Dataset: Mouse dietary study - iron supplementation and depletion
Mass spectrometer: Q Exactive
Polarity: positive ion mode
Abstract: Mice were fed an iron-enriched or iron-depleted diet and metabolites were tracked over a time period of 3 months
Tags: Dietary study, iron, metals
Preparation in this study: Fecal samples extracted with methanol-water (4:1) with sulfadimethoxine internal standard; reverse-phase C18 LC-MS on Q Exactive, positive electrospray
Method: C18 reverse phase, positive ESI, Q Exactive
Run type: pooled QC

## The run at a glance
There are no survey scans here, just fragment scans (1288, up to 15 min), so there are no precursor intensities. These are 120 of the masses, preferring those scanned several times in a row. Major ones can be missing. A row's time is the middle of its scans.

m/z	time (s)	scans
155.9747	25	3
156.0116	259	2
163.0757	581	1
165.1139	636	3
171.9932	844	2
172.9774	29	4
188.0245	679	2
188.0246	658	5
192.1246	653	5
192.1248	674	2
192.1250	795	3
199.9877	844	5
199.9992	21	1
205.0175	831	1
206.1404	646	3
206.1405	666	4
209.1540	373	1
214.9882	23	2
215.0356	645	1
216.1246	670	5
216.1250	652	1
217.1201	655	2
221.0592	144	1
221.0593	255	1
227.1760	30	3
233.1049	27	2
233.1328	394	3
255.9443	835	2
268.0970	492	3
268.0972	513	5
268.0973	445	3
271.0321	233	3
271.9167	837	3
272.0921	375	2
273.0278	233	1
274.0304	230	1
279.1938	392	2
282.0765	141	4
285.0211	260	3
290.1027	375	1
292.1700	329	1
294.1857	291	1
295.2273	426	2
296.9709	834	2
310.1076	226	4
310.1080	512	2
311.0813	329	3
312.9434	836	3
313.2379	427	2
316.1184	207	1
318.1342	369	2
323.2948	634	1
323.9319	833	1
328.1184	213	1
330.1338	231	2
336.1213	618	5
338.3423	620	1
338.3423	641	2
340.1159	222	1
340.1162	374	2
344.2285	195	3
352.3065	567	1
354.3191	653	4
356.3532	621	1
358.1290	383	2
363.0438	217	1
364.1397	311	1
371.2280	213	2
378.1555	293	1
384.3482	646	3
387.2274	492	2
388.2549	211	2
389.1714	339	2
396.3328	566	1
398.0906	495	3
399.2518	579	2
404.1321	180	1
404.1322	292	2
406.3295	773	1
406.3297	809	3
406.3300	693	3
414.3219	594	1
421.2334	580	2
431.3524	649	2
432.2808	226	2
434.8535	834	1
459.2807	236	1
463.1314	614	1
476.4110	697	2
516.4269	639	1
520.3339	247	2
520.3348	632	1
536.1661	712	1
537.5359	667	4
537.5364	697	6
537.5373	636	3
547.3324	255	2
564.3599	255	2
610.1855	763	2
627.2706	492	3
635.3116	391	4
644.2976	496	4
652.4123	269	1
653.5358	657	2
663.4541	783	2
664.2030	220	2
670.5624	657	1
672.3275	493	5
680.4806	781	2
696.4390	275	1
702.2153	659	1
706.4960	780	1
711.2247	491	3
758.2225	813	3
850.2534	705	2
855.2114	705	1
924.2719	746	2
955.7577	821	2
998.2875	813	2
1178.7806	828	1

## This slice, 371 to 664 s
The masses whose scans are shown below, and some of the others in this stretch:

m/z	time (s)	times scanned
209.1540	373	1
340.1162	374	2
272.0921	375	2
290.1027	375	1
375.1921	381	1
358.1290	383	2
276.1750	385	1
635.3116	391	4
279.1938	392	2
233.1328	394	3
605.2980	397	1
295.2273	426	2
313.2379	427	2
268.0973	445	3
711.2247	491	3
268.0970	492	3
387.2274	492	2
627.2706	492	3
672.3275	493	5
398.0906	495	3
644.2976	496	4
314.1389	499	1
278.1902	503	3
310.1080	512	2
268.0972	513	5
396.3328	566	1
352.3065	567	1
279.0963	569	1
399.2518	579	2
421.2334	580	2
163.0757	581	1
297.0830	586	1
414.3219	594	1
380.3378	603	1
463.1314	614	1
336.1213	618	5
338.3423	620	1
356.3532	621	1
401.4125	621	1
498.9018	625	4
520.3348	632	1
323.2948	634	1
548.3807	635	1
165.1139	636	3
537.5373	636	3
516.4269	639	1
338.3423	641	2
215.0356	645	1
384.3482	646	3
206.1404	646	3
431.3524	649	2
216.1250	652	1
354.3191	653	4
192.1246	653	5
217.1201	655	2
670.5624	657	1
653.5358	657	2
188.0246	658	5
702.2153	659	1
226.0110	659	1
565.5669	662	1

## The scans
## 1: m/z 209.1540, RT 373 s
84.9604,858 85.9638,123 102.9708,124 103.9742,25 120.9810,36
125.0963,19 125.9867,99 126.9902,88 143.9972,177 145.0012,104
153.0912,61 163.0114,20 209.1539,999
Tentative composition C13H21O2+. The call may need more than this one scan. Some main peaks are unassigned, so the spectrum may be mixed.

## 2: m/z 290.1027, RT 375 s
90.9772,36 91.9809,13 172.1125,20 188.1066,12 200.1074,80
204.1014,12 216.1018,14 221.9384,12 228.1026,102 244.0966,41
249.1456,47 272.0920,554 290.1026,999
Likely formula C15H15NO5 ([M+H]+, ion C15H16NO5+). (p = 0.84).
Fragment ions: m/z 290.1026 precursor; m/z 272.0920 C15H14NO4+ (H2O lost); m/z 228.1026 C14H14NO2+ (CH2O3 lost); m/z 200.1074 C13H14NO+ (C2H2O4 lost)

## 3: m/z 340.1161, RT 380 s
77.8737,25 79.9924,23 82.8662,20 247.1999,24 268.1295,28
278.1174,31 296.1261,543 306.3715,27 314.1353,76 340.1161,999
Neutral losses: CO2 to 296.1261. Tentative formulas, best first: C12H23NO8P+, score 0.10.

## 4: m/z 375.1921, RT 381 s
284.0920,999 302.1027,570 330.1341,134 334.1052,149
Tentative composition C20H27N2O5+. Some main peaks are unassigned, so the spectrum may be mixed.

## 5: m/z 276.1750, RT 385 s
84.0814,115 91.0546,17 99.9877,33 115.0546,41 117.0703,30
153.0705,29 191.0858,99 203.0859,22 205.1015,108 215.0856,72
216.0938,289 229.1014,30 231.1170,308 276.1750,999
Likely cyclobenzaprine, CN(C)CCC=C1c2ccccc2C=Cc2ccccc21 (C20H21N, [M+H]+). (p = 0.75). Class: Dibenzocycloheptenes.
Fragment ions: m/z 276.1750 precursor; m/z 231.1170 C18H15+ (C2H7N lost); m/z 216.0938 C17H12+•; m/z 205.1015 C16H13+ (*C=C1c2ccccc2C=Cc2ccccc21); m/z 203.0859 C16H11+ (*C=C1c2ccccc2C=Cc2ccccc21); m/z 191.0858 C15H11+ (C5H11N lost); m/z 153.0705 C12H9+; m/z 117.0703 C9H9+; m/z 115.0546 C9H7+; m/z 91.0546 C7H7+ benzyl/tropylium; m/z 84.0814 C5H10N+
Structure candidates for C20H21N [M+H]+, most likely first: 75% cyclobenzaprine, CN(C)CCC=C1c2ccccc2C=Cc2ccccc21; 25% not listed

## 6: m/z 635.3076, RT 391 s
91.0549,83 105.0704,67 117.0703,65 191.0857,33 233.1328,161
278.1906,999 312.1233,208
Fragments with one fitting formula: 117.0703 C9H9+, 105.0704 C8H9+, 91.0549 C7H7+.

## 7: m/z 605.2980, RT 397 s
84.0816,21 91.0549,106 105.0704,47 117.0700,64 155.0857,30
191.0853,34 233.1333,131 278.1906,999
Fragments with one fitting formula: 117.0700 C9H9+, 91.0549 C7H7+.

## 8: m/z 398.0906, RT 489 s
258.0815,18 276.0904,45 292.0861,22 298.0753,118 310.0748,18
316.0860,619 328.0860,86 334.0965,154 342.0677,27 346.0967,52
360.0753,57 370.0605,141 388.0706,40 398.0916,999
Neutral losses: C2H4 to 370.0605. Tentative formulas, best first: C20H17ClN3O4+, score 0.57; C17H20NO8S+, score 0.35. The first would be C20H16ClN3O4 as [M+H]+. If C20H17ClN3O4+: fragment formulas: 370.0605 C18H13ClN3O4+, 360.0753 C17H15ClN3O4+, 328.0860 C17H15ClN3O2+, 316.0860 C16H15ClN3O2+, 298.0753 C16H13ClN3O+.

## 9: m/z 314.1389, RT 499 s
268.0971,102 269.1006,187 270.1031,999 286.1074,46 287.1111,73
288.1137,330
Composition C18H20NO4+; not identified further. Some main peaks are unassigned, so the spectrum may be mixed.

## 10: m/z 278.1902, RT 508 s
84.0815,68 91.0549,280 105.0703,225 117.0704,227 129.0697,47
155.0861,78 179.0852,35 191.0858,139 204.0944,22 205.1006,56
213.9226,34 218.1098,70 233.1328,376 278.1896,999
Neutral losses: C2H7N to 233.1328. Tentative formulas, best first: C20H24N+, score 0.77. The first would be C20H23N as [M+H]+. If C20H24N+: fragment formulas: 233.1328 C18H17+, 191.0858 C15H11+, 155.0861 C12H11+, 129.0697 C10H9+, 117.0704 C9H9+, 105.0703 C8H9+, 91.0549 C7H7+, 84.0815 C5H10N+.

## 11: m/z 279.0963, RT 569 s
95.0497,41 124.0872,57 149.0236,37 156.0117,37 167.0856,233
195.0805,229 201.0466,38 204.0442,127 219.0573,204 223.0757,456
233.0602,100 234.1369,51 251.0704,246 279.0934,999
Fragments with one fitting formula: 124.0872 C6H10N3+, 95.0497 C6H7O+.

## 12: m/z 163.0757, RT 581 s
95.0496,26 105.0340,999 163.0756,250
Likely formula C10H10O2 ([M+H]+, ion C10H11O2+). (p = 0.88).
Fragment ions: m/z 163.0756 precursor; m/z 105.0340 C7H5O+ (C3H6O lost)
Structure candidates for C10H10O2 [M+H]+, most likely first: 37% Allyl benzoate, C=CCOC(=O)c1ccccc1; 20% Benzoylacetone, CC(=O)CC(=O)c1ccccc1; 15% 1-(7-methoxycyclohepta-1,3,4,6-tetraen-1-yl)ethanone, COC1=CC=C=CC=C1C(C)=O; 28% not listed

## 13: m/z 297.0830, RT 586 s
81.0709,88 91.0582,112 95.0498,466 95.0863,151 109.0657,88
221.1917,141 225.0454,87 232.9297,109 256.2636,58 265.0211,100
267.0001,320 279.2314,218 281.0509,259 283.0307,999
Fragments with one fitting formula: 95.0863 C7H11+, 95.0498 C6H7O+.

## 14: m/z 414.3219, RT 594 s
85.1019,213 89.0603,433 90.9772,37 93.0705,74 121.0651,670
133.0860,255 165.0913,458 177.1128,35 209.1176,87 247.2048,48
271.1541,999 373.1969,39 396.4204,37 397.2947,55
Likely formula C23H40O5 ([M+NH4]+, ion C23H44NO5+). (p = 1.00).
Fragment ions: m/z 271.1541 C14H23O5+; m/z 209.1176 C12H17O3+; m/z 165.0913 C10H13O2+; m/z 121.0651 C8H9O+; m/z 93.0705 C7H9+; m/z 85.1019 C6H13+

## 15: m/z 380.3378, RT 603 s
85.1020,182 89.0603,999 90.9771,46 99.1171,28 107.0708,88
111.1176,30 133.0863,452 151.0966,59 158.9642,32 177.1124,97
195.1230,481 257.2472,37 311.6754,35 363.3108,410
Likely 3,6,9,12-Tetraoxatetracosan-1-ol, CCCCCCCCCCCCOCCOCCOCCOCCO or a close isomer (C20H42O5, [M+NH4]+). (p = 0.83). Class: Organooxygen compounds.
Fragment ions: m/z 363.3108 C20H43O5+ (NH3 lost); m/z 195.1230 C8H19O5+; m/z 151.0966 C6H15O4+; m/z 107.0708 C4H11O3+; m/z 85.1020 C6H13+

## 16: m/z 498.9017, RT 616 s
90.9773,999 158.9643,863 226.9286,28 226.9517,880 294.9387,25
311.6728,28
Likely salt cluster ion. (p = 0.96)

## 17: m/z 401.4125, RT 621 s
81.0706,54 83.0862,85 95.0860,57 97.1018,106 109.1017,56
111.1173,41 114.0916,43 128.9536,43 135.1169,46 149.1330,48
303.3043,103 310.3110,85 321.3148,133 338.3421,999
Tentative composition C24H53N2O2+. (p = 0.51).
Fragment ions: m/z 338.3421 C22H44NO+; m/z 149.1330 C11H17+; m/z 135.1169 C10H15+; m/z 114.0916 C6H12NO+; m/z 111.1173 C8H15+; m/z 109.1017 C8H13+; m/z 97.1018 C7H13+; m/z 95.0860 C7H11+; m/z 83.0862 C6H11+; m/z 81.0706 C6H9+

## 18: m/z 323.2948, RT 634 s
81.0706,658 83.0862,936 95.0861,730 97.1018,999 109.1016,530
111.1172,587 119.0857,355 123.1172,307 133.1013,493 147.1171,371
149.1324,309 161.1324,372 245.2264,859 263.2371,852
Tentatively the lipid FA 18:2 ester of propanol (C21H38O2, [M+H]+). (p = 0.70).
Fragment ions: m/z 263.2371 C18H31O+ (C3H8O lost); m/z 245.2264 C18H29+; m/z 161.1324 C12H17+; m/z 149.1324 C11H17+; m/z 147.1171 C11H15+; m/z 133.1013 C10H13+; m/z 123.1172 C9H15+; m/z 119.0857 C9H11+; m/z 111.1172 C8H15+; m/z 109.1016 C8H13+; m/z 97.1018 C7H13+; m/z 95.0861 C7H11+; m/z 83.0862 C6H11+; m/z 81.0706 C6H9+

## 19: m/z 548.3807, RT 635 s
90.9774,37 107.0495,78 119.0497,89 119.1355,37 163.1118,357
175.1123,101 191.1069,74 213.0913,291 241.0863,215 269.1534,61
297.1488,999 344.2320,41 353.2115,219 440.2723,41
Tentative formulas, best first: C28H54NO9+, score 0.52. If C28H54NO9+: peaks explained: 297.1488 C19H21O3+, 241.0863 C15H13O3+, 213.0913 C14H13O2+, 191.1069 C12H15O2+, 175.1123 C12H15O+, 163.1118 C11H15O+, 119.0497 C8H7O+, 107.0495 C7H7O+.

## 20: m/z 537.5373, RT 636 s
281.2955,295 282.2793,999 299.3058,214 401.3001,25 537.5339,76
Likely N-[2-(hexadecanoylamino)ethyl]hexadecanamide, CCCCCCCCCCCCCCCC(=O)NCCNC(=O)CCCCCCCCCCCCCCC or a close isomer (C34H68N2O2, [M+H]+). (p = 0.73). Class: Fatty Acyls.
Fragment ions: m/z 537.5339 precursor; m/z 299.3058 C18H39N2O+; m/z 282.2793 C18H36NO+; m/z 281.2955 C18H37N2+

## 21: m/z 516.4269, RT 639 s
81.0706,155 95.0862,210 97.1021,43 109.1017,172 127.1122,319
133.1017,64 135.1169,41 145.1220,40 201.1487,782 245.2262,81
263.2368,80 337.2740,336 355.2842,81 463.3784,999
Tentative formulas, best first: C29H58NO6+, score 0.85. If C29H58NO6+: peaks explained: 463.3784 C29H51O4+, 201.1487 C11H21O3+, 135.1169 C10H15+, 133.1017 C10H13+, 127.1122 C8H15O+, 109.1017 C8H13+, 97.1021 C7H13+, 95.0862 C7H11+, 81.0706 C6H9+.

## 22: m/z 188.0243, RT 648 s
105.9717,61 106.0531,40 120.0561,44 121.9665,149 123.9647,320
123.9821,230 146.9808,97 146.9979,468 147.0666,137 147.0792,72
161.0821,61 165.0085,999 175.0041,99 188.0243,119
Probably not a sample metabolite as such: iron adduct ion, FeC5H12N2O2+. (p = 0.81)

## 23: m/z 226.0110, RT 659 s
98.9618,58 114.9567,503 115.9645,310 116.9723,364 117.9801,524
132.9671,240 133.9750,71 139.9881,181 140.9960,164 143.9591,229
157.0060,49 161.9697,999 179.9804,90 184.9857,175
Likely inorganic or metal-containing ion. (p = 0.80)

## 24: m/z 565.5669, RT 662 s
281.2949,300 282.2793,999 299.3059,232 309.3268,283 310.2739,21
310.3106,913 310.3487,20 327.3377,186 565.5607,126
Likely N-[2-(hexadecanoylamino)ethyl]octadecanamide, CCCCCCCCCCCCCCCCCC(=O)NCCNC(=O)CCCCCCCCCCCCCCC or a close isomer (C36H72N2O2, [M+H]+). (p = 0.73). Class: Fatty Acyls.
Fragment ions: m/z 327.3377 C20H43N2O+; m/z 310.3106 C20H40NO+; m/z 309.3268 C20H41N2+; m/z 299.3059 C18H39N2O+; m/z 282.2793 C18H36NO+

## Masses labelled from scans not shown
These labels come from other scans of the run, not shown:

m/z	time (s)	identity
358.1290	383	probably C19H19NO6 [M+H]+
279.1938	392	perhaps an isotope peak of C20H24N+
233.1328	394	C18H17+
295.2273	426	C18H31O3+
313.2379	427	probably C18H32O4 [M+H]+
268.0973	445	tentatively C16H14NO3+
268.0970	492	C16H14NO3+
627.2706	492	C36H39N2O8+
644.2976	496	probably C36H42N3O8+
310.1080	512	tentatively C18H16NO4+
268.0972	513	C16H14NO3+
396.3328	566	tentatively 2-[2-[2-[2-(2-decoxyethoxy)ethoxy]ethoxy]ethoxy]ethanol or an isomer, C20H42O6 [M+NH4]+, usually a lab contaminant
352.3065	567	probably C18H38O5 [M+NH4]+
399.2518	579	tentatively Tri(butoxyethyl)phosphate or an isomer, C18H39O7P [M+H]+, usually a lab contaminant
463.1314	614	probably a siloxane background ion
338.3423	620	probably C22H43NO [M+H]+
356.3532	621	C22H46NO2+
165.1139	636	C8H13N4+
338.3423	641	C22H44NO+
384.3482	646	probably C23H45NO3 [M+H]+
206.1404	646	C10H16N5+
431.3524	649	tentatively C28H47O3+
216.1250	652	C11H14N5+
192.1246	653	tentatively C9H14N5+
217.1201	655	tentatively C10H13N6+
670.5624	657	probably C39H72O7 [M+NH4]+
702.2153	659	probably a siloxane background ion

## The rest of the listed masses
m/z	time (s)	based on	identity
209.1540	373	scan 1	tentatively C13H21O2+ (the spectrum may be mixed)
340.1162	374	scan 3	unlabelled
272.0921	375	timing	probably [M+H-H2O]+ of the molecule that gives 290.1027 (C15H15NO5)
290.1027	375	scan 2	probably C15H15NO5 [M+H]+
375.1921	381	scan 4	tentatively C20H27N2O5+ (the spectrum may be mixed)
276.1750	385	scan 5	likely cyclobenzaprine, C20H21N [M+H]+
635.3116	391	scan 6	unlabelled
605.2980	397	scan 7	unlabelled
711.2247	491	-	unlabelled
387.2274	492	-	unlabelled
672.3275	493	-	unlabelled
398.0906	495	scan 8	unlabelled
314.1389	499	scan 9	probably C18H20NO4+ (the spectrum may be mixed)
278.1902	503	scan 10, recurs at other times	unlabelled (perhaps background, or a peak's tail)
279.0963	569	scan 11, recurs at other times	unlabelled (perhaps background, or a peak's tail)
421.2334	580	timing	probably [M+Na]+ of the molecule that gives 399.2518 (tentatively Tri(butoxyethyl)phosphate or an isomer), usually a lab contaminant
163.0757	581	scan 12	probably C10H10O2 [M+H]+
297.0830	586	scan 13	unlabelled
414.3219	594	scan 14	probably C23H40O5 [M+NH4]+
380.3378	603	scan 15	likely 3,6,9,12-Tetraoxatetracosan-1-ol or an isomer, C20H42O5 [M+NH4]+, usually a lab contaminant
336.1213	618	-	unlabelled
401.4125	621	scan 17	tentatively C24H53N2O2+
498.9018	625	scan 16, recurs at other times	probably a salt cluster ion (perhaps background, or a peak's tail)
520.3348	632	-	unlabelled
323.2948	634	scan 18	tentatively FA 18:2 ester of propanol, C21H38O2 [M+H]+
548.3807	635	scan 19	unlabelled
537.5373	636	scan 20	likely N-[2-(hexadecanoylamino)ethyl]hexadecanamide or an isomer, C34H68N2O2 [M+H]+, usually a lab contaminant
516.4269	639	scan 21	unlabelled
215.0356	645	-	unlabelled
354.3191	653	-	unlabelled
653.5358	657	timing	probably [M+H]+ of the molecule that gives 670.5624 (C39H72O7)
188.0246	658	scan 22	probably an iron adduct ion
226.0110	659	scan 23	probably an inorganic or metal-containing ion
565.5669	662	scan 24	likely N-[2-(hexadecanoylamino)ethyl]octadecanamide or an isomer, C36H72N2O2 [M+H]+, usually a lab contaminant

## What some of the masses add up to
- At 375 s, 2 masses probably come from one molecule, C15H15NO5: 290.1027 [M+H]+ and 272.0921 [M+H-H2O]+.
- At 579 s, 2 masses probably come from one molecule, tentatively Tri(butoxyethyl)phosphate or an isomer (C18H39O7P), usually a lab contaminant: 399.2518 [M+H]+ and 421.2334 [M+Na]+.
- At 657 s, 2 masses probably come from one molecule, C39H72O7: 670.5624 [M+NH4]+ and 653.5358 [M+H]+.